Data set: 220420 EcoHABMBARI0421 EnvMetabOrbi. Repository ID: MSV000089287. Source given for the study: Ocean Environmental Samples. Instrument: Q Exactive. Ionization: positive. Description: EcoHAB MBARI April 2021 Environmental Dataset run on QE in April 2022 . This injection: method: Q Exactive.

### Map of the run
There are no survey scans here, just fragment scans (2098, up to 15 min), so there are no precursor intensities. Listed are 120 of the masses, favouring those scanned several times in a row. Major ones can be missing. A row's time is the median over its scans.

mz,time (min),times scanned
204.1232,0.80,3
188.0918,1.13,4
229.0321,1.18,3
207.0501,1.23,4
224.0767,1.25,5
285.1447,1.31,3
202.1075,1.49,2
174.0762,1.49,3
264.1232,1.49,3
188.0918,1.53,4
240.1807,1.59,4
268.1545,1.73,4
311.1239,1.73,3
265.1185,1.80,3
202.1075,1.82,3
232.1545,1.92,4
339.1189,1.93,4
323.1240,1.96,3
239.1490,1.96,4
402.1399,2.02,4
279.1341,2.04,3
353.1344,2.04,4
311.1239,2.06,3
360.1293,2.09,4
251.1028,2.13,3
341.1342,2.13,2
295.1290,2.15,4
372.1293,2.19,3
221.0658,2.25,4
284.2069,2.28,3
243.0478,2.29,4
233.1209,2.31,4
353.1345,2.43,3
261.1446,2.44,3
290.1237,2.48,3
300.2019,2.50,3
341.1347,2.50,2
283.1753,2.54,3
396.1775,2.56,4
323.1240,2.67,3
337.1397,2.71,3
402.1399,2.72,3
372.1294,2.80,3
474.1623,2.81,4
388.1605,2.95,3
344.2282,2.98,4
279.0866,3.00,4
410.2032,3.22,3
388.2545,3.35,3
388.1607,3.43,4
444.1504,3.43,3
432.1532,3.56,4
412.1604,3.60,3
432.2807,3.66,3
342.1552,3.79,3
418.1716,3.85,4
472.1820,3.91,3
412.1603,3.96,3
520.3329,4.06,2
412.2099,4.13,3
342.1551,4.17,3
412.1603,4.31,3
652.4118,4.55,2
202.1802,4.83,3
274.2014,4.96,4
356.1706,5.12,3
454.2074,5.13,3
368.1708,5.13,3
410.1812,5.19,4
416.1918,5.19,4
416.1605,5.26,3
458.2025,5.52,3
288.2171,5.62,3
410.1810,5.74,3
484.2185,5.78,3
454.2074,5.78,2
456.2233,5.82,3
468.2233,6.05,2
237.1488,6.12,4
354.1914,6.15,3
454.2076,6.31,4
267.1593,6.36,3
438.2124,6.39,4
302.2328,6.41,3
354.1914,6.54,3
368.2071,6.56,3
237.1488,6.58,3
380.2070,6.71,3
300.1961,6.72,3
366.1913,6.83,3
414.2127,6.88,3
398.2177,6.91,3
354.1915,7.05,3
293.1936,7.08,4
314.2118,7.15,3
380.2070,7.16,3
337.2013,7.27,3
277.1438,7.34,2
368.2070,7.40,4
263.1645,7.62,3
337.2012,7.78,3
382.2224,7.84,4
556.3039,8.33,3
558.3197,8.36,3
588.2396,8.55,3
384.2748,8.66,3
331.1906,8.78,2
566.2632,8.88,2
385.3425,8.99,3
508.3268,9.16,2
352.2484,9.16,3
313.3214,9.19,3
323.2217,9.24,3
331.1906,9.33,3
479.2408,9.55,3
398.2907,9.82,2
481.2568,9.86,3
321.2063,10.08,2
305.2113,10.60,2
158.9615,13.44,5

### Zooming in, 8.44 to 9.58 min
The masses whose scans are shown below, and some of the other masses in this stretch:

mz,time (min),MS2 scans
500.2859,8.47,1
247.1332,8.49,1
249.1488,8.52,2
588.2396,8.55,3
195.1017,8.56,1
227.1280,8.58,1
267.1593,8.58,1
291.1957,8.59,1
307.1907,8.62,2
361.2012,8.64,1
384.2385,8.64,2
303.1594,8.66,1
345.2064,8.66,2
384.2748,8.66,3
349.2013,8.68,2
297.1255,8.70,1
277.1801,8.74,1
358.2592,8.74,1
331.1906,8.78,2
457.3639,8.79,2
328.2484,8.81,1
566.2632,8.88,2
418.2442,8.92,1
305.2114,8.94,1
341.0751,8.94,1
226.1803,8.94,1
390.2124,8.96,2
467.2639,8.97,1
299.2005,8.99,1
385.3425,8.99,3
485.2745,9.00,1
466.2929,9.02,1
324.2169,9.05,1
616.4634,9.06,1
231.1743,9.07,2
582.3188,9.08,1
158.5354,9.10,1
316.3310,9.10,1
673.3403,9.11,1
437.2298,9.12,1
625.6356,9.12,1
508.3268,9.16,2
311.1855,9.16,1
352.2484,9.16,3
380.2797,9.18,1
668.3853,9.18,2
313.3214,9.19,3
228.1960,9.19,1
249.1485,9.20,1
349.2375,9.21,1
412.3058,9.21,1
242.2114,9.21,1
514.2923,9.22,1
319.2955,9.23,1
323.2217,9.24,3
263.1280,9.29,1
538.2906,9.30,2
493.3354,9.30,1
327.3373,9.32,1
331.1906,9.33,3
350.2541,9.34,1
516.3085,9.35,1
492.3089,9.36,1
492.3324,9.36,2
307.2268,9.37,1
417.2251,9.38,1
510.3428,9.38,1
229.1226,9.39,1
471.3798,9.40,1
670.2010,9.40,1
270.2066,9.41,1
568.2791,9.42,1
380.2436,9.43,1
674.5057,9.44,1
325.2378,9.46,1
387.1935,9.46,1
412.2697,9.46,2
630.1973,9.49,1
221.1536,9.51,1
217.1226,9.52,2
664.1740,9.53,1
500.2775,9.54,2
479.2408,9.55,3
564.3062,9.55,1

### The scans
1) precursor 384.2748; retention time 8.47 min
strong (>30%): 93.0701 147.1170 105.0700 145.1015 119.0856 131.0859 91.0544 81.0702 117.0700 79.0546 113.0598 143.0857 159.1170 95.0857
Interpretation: Ion formula C21H38NO5+; adduct and structure open.
Assigned peaks:
  159.1170 C12H15+
  147.1170 C11H15+
  145.1015 C11H13+
  143.0857 C11H11+
  131.0859 C10H11+
  119.0856 C9H11+
  117.0700 C9H9+
  113.0598 C6H9O2+
  105.0700 C8H9+
  95.0857 C7H11+
  93.0701 C7H9+
  91.0544 C7H7+
  81.0702 C6H9+
  79.0546 C6H7+

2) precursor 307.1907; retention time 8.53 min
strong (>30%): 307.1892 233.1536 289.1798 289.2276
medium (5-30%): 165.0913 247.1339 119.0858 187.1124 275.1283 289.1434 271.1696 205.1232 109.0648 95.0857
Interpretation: Ion formula C18H27O4+; adduct and structure open.
Assigned peaks:
  307.1892 C18H27O4+ (precursor)
  289.1798 C18H25O3+ (H2O lost)
  271.1696 C18H23O2+ (2 H2O lost)
  247.1339 C15H19O3+ (C3H8O lost)
  233.1536 C15H21O2+ (C3H6O2 lost)
  205.1232 C13H17O2+
  187.1124 C13H15O+
  165.0913 C10H13O2+
  119.0858 C9H11+
  109.0648 C7H9O+
  95.0857 C7H11+

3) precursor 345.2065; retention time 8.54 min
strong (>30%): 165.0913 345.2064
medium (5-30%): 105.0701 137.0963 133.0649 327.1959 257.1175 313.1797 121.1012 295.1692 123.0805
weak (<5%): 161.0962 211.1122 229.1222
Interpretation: Ion formula C21H29O4+; adduct and structure open.
Assigned peaks:
  345.2064 C21H29O4+ (precursor)
  327.1959 C21H27O3+ (H2O lost)
  313.1797 C20H25O3+ (CH4O lost)
  295.1692 C20H23O2+
  257.1175 C16H17O3+ (C5H12O lost)
  229.1222 C15H17O2+
  211.1122 C15H15O+
  165.0913 C10H13O2+
  161.0962 C11H13O+
  137.0963 C9H13O+
  133.0649 C9H9O+
  123.0805 C8H11O+
  121.1012 C9H13+
  105.0701 C8H9+

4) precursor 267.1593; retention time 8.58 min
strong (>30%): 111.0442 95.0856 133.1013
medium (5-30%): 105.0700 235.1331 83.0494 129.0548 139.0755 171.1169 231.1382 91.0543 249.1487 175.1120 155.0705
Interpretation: Ion formula C15H23O4+; adduct and structure open.
Assigned peaks:
  249.1487 C15H21O3+ (H2O lost)
  235.1331 C14H19O3+ (CH4O lost)
  231.1382 C15H19O2+ (2 H2O lost)
  175.1120 C12H15O+ (C3H8O3 lost)
  171.1169 C13H15+
  155.0705 C8H11O3+
  139.0755 C8H11O2+
  133.1013 C10H13+
  129.0548 C6H9O3+
  111.0442 C6H7O2+
  105.0700 C8H9+
  95.0856 C7H11+
  91.0543 C7H7+
  83.0494 C5H7O+

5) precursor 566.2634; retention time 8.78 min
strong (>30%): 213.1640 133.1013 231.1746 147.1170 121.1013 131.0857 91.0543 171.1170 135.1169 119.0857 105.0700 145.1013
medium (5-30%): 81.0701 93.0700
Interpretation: A weak lead: SQMG 16:4, C25H40O11S, [M+NH4]+.
Assigned peaks:
  231.1746 C16H23O+
  213.1640 C16H21+
  171.1170 C13H15+
  147.1170 C11H15+
  145.1013 C11H13+
  135.1169 C10H15+
  133.1013 C10H13+
  131.0857 C10H11+
  121.1013 C9H13+
  119.0857 C9H11+
  105.0700 C8H9+
  93.0700 C7H9+
  91.0543 C7H7+
  81.0701 C6H9+

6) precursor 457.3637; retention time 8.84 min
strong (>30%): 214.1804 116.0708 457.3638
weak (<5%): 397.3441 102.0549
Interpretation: Ion C25H49N2O5+, likely [M+H]+ of C25H48N2O5; structure open.
Assigned peaks:
  457.3638 C25H49N2O5+ (precursor)
  397.3441 C23H45N2O3+ (C2H4O2 lost)
  214.1804 C12H24NO2+
  116.0708 C5H10NO2+
  102.0549 C4H8NO2+

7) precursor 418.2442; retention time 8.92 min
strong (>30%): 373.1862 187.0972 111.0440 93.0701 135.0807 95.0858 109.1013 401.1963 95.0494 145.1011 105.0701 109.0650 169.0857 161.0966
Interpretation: Best ion formula, uncertain: C20H36NO8+.
Assigned peaks:
  373.1862 C18H29O8+ (C2H7N lost)
  187.0972 C9H15O4+
  169.0857 C9H13O3+
  161.0966 C11H13O+
  145.1011 C11H13+
  135.0807 C9H11O+
  111.0440 C6H7O2+
  109.1013 C8H13+
  109.0650 C7H9O+
  105.0701 C8H9+
  95.0858 C7H11+
  95.0494 C6H7O+
  93.0701 C7H9+

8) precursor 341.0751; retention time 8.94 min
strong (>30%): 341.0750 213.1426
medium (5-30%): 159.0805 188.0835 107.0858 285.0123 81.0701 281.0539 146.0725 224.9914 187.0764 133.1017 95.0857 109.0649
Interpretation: Best ion formula, uncertain: C16H22BrO3+.
Assigned peaks:
  341.0750 C16H22BrO3+ (precursor)
  285.0123 C12H14BrO3+ (C4H8 lost)
  281.0539 C14H18BrO+ (C2H4O2 lost)
  224.9914 C10H10BrO+
  188.0835 C12H12O2+•
  187.0764 C12H11O2+
  159.0805 C11H11O+
  146.0725 C10H10O+•
  133.1017 C10H13+
  109.0649 C7H9O+
  107.0858 C8H11+
  95.0857 C7H11+
  81.0701 C6H9+

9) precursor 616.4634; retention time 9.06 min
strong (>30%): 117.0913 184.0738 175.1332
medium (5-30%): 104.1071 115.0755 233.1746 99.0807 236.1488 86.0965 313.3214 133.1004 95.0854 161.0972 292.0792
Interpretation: Small ions: 117.0913 C6H13O2+, 115.0755 C6H11O2+, 104.1071 C5H14NO+, 99.0807 C6H11O+, 95.0854 C7H11+, 86.0965 C5H12N+.

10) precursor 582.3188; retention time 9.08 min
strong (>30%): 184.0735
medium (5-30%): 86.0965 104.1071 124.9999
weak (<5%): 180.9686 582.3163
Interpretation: Best ion formula, uncertain: C30H49NO8P+. Class: Glycerophospholipids. This scan alone may not settle the call.
Assigned peaks:
  582.3163 C30H49NO8P+ (precursor)
  184.0735 C5H15NO4P+
  124.9999 C2H6O4P+
  104.1071 C5H14NO+
  86.0965 C5H12N+

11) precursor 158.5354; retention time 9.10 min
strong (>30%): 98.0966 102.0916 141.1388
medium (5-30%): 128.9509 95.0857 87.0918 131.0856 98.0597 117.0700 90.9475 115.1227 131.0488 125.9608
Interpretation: Not annotated.

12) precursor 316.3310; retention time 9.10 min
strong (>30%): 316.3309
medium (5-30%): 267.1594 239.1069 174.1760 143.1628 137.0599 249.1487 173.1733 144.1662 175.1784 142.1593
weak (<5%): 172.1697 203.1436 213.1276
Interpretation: Small ions: 172.1697 C10H22NO+, 142.1593 C9H20N+.

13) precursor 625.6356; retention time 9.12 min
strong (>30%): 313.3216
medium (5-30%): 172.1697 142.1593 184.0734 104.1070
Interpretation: Best ion formula, uncertain: C38H81N4O2+.
Assigned peaks:
  313.3216 C19H41N2O+
  172.1697 C10H22NO+
  142.1593 C9H20N+
  104.1070 C5H14NO+

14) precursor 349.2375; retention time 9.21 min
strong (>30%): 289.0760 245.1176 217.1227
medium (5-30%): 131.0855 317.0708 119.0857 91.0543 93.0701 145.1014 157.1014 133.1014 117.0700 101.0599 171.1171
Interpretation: Ion formula C21H33O4+; adduct and structure open.
Assigned peaks:
  217.1227 C14H17O2+
  171.1171 C13H15+
  157.1014 C12H13+
  145.1014 C11H13+
  133.1014 C10H13+
  131.0855 C10H11+
  119.0857 C9H11+
  117.0700 C9H9+
  101.0599 C5H9O2+
  93.0701 C7H9+
  91.0543 C7H7+

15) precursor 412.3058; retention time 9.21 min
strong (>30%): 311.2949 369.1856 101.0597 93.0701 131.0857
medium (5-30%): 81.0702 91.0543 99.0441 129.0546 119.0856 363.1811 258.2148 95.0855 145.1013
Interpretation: Best ion formula, uncertain: C23H42NO5+.
Ranked candidates for C23H38O5 [M+NH4]+:
  0.24 Gemeprost, CCCCC(C)(C)C(O)C=CC1C(O)CC(=O)C1CCCCC=CC(=O)OC
  0.76 none of these
Assigned peaks:
  311.2949 C20H39O2+
  145.1013 C11H13+
  131.0857 C10H11+
  129.0546 C6H9O3+
  119.0856 C9H11+
  101.0597 C5H9O2+
  99.0441 C5H7O2+
  95.0855 C7H11+
  93.0701 C7H9+
  91.0543 C7H7+
  81.0702 C6H9+

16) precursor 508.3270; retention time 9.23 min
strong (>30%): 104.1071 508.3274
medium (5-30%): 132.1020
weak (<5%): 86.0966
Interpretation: [M+H]+ of C28H45NO7; probably CCC=CCC=CCC=CCC=CCC=CCC(=O)OCC(O)COC(OCC[N+](C)(C)C)C(=O)[O-] or a near isomer.
Assigned peaks:
  508.3274 C28H46NO7+ (precursor)
  132.1020 C6H14NO2+
  104.1071 C5H14NO+
  86.0966 C5H12N+

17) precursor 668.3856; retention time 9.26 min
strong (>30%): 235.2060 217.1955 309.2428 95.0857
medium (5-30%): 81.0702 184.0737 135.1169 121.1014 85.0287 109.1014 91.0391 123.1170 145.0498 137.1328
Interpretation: Best ion formula, uncertain: C31H58NO14+.
Assigned peaks:
  309.2428 C19H33O3+
  235.2060 C16H27O+
  217.1955 C16H25+
  145.0498 C6H9O4+
  137.1328 C10H17+
  135.1169 C10H15+
  123.1170 C9H15+
  121.1014 C9H13+
  109.1014 C8H13+
  95.0857 C7H11+
  91.0391 C3H7O3+
  85.0287 C4H5O2+
  81.0702 C6H9+

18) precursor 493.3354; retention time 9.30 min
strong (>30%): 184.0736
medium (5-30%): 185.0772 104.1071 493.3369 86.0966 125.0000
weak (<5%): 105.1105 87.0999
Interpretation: Small ions: 104.1071 C5H14NO+, 86.0966 C5H12N+.

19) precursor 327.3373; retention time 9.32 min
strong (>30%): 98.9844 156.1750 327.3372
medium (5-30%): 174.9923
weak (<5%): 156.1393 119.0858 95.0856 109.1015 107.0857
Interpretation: Best ion formula, uncertain: C20H43N2O+.

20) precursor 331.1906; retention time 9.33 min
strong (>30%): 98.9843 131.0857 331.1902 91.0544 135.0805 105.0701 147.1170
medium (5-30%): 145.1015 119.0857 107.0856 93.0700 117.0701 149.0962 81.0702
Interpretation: Ion formula C20H27O4+; adduct and structure open.
Assigned peaks:
  331.1902 C20H27O4+ (precursor)
  149.0962 C10H13O+
  147.1170 C11H15+
  145.1015 C11H13+
  135.0805 C9H11O+
  131.0857 C10H11+
  119.0857 C9H11+
  117.0701 C9H9+
  107.0856 C8H11+
  105.0701 C8H9+
  93.0700 C7H9+
  91.0544 C7H7+
  81.0702 C6H9+

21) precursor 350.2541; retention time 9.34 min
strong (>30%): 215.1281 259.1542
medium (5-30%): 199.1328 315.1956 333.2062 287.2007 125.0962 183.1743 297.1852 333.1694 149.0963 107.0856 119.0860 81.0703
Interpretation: Best ion formula, uncertain: C17H36NO6+. The call may need more than this one scan. Some main peaks are unassigned, so the spectrum may be mixed.

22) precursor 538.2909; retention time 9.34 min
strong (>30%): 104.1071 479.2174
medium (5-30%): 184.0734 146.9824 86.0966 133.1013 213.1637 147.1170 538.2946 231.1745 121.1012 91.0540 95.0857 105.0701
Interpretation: Ion C26H46NNaO7P+, likely [M+Na]+ of C26H46NO7P; structure open. Class: Glycerophospholipids. This scan alone may not settle the call.
Assigned peaks:
  538.2946 C26H46NNaO7P+ (precursor)
  479.2174 C23H37NaO7P+ (C3H9N lost)
  231.1745 C16H23O+
  213.1637 C16H21+
  147.1170 C11H15+
  146.9824 C2H5NaO4P+
  133.1013 C10H13+
  121.1012 C9H13+
  105.0701 C8H9+
  104.1071 C5H14NO+
  95.0857 C7H11+
  91.0540 C7H7+
  86.0966 C5H12N+

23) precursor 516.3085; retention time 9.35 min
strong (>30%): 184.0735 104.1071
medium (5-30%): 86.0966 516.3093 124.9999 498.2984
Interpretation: Appears at about the same time as scan 22, and the two masses fit one molecule, C26H46NO7P, as [M+Na]+ there and [M+H]+ here. Lipid: LPC 18:4 (C26H46NO7P, [M+H]+).
Assigned peaks:
  516.3093 C26H47NO7P+ (precursor)
  498.2984 C26H45NO6P+ (H2O lost)
  184.0735 C5H15NO4P+
  124.9999 C2H6O4P+
  104.1071 C5H14NO+
  86.0966 C5H12N+

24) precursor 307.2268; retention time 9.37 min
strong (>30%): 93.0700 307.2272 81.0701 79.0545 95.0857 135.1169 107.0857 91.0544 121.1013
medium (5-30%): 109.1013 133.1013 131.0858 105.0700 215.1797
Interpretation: Ion formula C19H31O3+; adduct and structure open.
Assigned peaks:
  307.2272 C19H31O3+ (precursor)
  215.1797 C16H23+ (C3H8O3 lost)
  135.1169 C10H15+
  133.1013 C10H13+
  131.0858 C10H11+
  121.1013 C9H13+
  109.1013 C8H13+
  107.0857 C8H11+
  105.0700 C8H9+
  95.0857 C7H11+
  93.0700 C7H9+
  91.0544 C7H7+
  81.0701 C6H9+
  79.0545 C6H7+

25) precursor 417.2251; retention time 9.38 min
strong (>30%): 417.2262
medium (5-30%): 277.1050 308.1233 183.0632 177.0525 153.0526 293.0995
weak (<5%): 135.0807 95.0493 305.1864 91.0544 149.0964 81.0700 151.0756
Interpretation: Ion C22H34NaO6+, likely [M+Na]+ of C22H34O6; structure open.
Assigned peaks:
  417.2262 C22H34NaO6+ (precursor)
  308.1233 C14H21NaO6+•
  293.0995 C13H18NaO6+
  277.1050 C13H18NaO5+
  183.0632 C7H12NaO4+
  177.0525 C8H10NaO3+
  153.0526 C6H10NaO3+
  151.0756 C9H11O2+
  149.0964 C10H13O+
  135.0807 C9H11O+
  95.0493 C6H7O+
  91.0544 C7H7+
  81.0700 C6H9+

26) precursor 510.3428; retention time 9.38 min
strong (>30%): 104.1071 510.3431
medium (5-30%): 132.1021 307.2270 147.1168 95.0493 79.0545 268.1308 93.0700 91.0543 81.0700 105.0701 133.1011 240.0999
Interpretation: Ion formula C28H48NO7+; adduct and structure open.
Assigned peaks:
  510.3431 C28H48NO7+ (precursor)
  307.2270 C19H31O3+
  268.1308 C14H20O5+•
  240.0999 C12H16O5+•
  147.1168 C11H15+
  133.1011 C10H13+
  132.1021 C6H14NO2+
  105.0701 C8H9+
  104.1071 C5H14NO+
  95.0493 C6H7O+
  93.0700 C7H9+
  91.0543 C7H7+
  81.0700 C6H9+
  79.0545 C6H7+

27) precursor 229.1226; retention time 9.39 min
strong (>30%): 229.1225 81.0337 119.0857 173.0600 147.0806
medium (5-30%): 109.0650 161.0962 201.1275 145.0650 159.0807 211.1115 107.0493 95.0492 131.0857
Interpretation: Ion formula C15H17O2+; adduct and structure open.
Assigned peaks:
  229.1225 C15H17O2+ (precursor)
  211.1115 C15H15O+ (H2O lost)
  201.1275 C14H17O+ (CO lost)
  173.0600 C11H9O2+ (C4H8 lost)
  161.0962 C11H13O+ (C4H4O lost)
  159.0807 C11H11O+ (C4H6O lost)
  147.0806 C10H11O+ (C5H6O lost)
  145.0650 C10H9O+ (C5H8O lost)
  131.0857 C10H11+ (C5H6O2 lost)
  119.0857 C9H11+
  109.0650 C7H9O+
  107.0493 C7H7O+
  95.0492 C6H7O+
  81.0337 C5H5O+

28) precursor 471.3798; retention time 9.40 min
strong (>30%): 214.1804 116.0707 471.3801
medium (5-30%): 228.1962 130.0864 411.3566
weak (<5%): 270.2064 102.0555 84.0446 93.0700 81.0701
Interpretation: Ion C26H51N2O5+, likely [M+H]+ of C26H50N2O5; structure open. Class: Carboxylic acids and derivatives.
Assigned peaks:
  471.3801 C26H51N2O5+ (precursor)
  270.2064 C15H28NO3+
  228.1962 C13H26NO2+
  214.1804 C12H24NO2+
  130.0864 C6H12NO2+
  116.0707 C5H10NO2+
  102.0555 C4H8NO2+

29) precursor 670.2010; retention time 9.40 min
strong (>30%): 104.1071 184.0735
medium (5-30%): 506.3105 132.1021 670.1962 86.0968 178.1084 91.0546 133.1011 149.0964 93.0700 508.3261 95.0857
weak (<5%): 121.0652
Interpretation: Small ions: 149.0964 C10H13O+, 133.1011 C10H13+, 132.1021 C6H14NO2+, 104.1071 C5H14NO+, 95.0857 C7H11+, 93.0700 C7H9+, 91.0546 C7H7+, 86.0968 C5H12N+.

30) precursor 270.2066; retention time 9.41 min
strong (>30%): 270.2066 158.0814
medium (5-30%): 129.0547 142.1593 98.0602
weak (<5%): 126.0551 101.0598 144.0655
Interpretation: Ion formula C15H28NO3+; adduct and structure open.
Assigned peaks:
  270.2066 C15H28NO3+ (precursor)
  158.0814 C7H12NO3+
  142.1593 C9H20N+
  129.0547 C6H9O3+
  126.0551 C6H8NO2+
  101.0598 C5H9O2+
  98.0602 C5H8NO+

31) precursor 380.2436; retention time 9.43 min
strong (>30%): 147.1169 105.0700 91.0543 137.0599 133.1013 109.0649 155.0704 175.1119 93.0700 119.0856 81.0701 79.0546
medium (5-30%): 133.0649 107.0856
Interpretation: Ion formula C21H34NO5+; adduct and structure open.
Assigned peaks:
  175.1119 C12H15O+
  155.0704 C8H11O3+
  147.1169 C11H15+
  137.0599 C8H9O2+
  133.1013 C10H13+
  133.0649 C9H9O+
  119.0856 C9H11+
  109.0649 C7H9O+
  107.0856 C8H11+
  105.0700 C8H9+
  93.0700 C7H9+
  91.0543 C7H7+
  81.0701 C6H9+
  79.0546 C6H7+

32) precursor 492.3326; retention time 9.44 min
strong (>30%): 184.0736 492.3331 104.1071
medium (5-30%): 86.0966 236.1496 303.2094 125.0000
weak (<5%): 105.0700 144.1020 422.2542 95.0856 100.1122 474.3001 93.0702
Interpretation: Formula candidates: C28H46NO6+ 0.73. Under C28H46NO6+: assigned ions: 422.2542 C23H36NO6+, 236.1496 C10H22NO5+, 144.1020 C7H14NO2+, 105.0700 C8H9+, 104.1071 C5H14NO+, 86.0966 C5H12N+.

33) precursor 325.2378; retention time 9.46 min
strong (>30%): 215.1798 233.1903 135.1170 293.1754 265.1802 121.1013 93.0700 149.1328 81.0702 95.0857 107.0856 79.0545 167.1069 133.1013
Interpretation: Ion formula C19H33O4+; adduct and structure open.
Assigned peaks:
  265.1802 C16H25O3+ (C3H8O lost)
  233.1903 C16H25O+ (C3H8O3 lost)
  215.1798 C16H23+
  167.1069 C10H15O2+
  149.1328 C11H17+
  135.1170 C10H15+
  133.1013 C10H13+
  121.1013 C9H13+
  107.0856 C8H11+
  95.0857 C7H11+
  93.0700 C7H9+
  81.0702 C6H9+
  79.0545 C6H7+

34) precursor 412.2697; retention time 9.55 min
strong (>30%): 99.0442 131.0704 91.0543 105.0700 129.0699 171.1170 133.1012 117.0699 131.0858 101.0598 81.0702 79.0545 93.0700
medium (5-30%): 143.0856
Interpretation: Appears at about the same time as scan 25, and together they fit one molecule, C22H34O6, as [M+Na]+ there and [M+NH4]+ here. So this ion is probably C22H38NO6+.
Assigned peaks:
  171.1170 C13H15+
  143.0856 C11H11+
  133.1012 C10H13+
  131.0858 C10H11+
  131.0704 C6H11O3+
  129.0699 C10H9+
  117.0699 C9H9+
  105.0700 C8H9+
  101.0598 C5H9O2+
  99.0442 C5H7O2+
  93.0700 C7H9+
  91.0543 C7H7+
  81.0702 C6H9+
  79.0545 C6H7+

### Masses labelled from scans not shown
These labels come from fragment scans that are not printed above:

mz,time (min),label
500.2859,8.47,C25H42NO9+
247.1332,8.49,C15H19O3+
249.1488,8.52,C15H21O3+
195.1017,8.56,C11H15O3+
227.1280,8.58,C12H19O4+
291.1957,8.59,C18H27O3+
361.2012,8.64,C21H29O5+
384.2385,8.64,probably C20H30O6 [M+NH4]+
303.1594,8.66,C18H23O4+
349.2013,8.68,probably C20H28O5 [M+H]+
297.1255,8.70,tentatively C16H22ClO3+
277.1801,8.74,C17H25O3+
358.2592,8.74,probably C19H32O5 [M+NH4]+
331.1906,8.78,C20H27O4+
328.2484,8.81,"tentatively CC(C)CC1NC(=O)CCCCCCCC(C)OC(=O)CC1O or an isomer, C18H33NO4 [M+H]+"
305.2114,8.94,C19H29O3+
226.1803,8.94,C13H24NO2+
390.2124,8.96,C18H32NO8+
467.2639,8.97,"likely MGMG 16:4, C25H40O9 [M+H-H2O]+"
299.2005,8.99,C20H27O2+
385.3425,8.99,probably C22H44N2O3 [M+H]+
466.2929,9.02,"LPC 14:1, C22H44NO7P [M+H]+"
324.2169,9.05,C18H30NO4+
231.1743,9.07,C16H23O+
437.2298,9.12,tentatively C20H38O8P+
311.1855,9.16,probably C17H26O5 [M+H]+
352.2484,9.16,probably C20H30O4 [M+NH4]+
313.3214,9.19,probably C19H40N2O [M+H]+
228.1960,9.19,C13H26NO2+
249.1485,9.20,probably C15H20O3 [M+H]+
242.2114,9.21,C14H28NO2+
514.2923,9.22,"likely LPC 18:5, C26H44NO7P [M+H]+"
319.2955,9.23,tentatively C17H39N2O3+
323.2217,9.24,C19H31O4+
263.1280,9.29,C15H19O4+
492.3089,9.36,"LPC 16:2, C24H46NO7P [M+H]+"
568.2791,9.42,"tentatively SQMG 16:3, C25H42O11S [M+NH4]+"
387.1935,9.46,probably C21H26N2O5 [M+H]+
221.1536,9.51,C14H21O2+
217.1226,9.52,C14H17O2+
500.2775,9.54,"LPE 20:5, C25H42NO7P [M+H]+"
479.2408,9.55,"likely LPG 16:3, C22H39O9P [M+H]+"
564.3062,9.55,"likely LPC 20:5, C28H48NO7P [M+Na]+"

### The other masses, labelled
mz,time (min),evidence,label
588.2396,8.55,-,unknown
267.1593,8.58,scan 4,C15H23O4+
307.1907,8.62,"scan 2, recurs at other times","C18H27O4+ (perhaps background, or a peak's tail)"
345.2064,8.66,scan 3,C21H29O4+
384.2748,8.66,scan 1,C21H38NO5+
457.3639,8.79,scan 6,probably C25H48N2O5 [M+H]+
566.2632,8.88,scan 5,"tentatively SQMG 16:4, C25H40O11S [M+NH4]+"
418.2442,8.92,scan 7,tentatively C20H36NO8+
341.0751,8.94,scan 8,tentatively C16H22BrO3+
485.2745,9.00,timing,probably [M+H]+ of the molecule that gives 467.2639 (likely MGMG 16:4)
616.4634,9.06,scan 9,unknown
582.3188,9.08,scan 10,tentatively C30H49NO8P+
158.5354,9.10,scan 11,unknown
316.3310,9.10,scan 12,unknown
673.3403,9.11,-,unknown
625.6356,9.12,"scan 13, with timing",probably [2M+H]+ of the molecule that gives 313.3214 (C19H40N2O)
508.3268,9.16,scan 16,"likely CCC=CCC=CCC=CCC=CCC=CCC(=O)OCC(O)COC(OCC[N+](C)(C)C)C(=O)[O-] or an isomer, C28H45NO7 [M+H]+"
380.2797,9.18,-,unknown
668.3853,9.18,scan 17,tentatively C31H58NO14+
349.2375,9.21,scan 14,C21H33O4+
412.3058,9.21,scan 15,tentatively C23H42NO5+
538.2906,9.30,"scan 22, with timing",probably [M+Na]+ of the molecule that gives 516.3085 (LPC 18:4)
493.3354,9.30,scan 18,unknown
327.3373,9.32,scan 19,tentatively C20H43N2O+
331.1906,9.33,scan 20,C20H27O4+
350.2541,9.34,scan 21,tentatively C17H36NO6+ (the spectrum may be mixed)
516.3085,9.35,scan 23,"LPC 18:4, C26H46NO7P [M+H]+"
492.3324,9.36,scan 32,unknown
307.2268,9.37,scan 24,C19H31O3+
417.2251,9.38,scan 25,probably C22H34O6 [M+Na]+
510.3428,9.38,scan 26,C28H48NO7+
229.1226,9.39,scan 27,C15H17O2+
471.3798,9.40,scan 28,probably C26H50N2O5 [M+H]+
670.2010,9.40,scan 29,unknown
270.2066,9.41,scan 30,C15H28NO3+
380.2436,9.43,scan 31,C21H34NO5+
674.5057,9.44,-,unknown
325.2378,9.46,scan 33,C19H33O4+
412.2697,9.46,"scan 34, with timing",probably [M+NH4]+ of the molecule that gives 417.2251 (C22H34O6)
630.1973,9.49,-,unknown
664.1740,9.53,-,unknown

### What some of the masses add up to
- At 8.97 min, 2 masses probably come from one molecule, likely MGMG 16:4 (C25H40O9): 467.2639 [M+H-H2O]+ and 485.2745 [M+H]+.
- At 9.19 min, 2 masses probably come from one molecule, C19H40N2O: 313.3214 [M+H]+ and 625.6356 [2M+H]+.
- At 9.35 min, 2 masses probably come from one molecule, LPC 18:4 (C26H46NO7P): 516.3085 [M+H]+ and 538.2906 [M+Na]+.
- At 9.38 min, 2 masses probably come from one molecule, C22H34O6: 417.2251 [M+Na]+ and 412.2697 [M+NH4]+.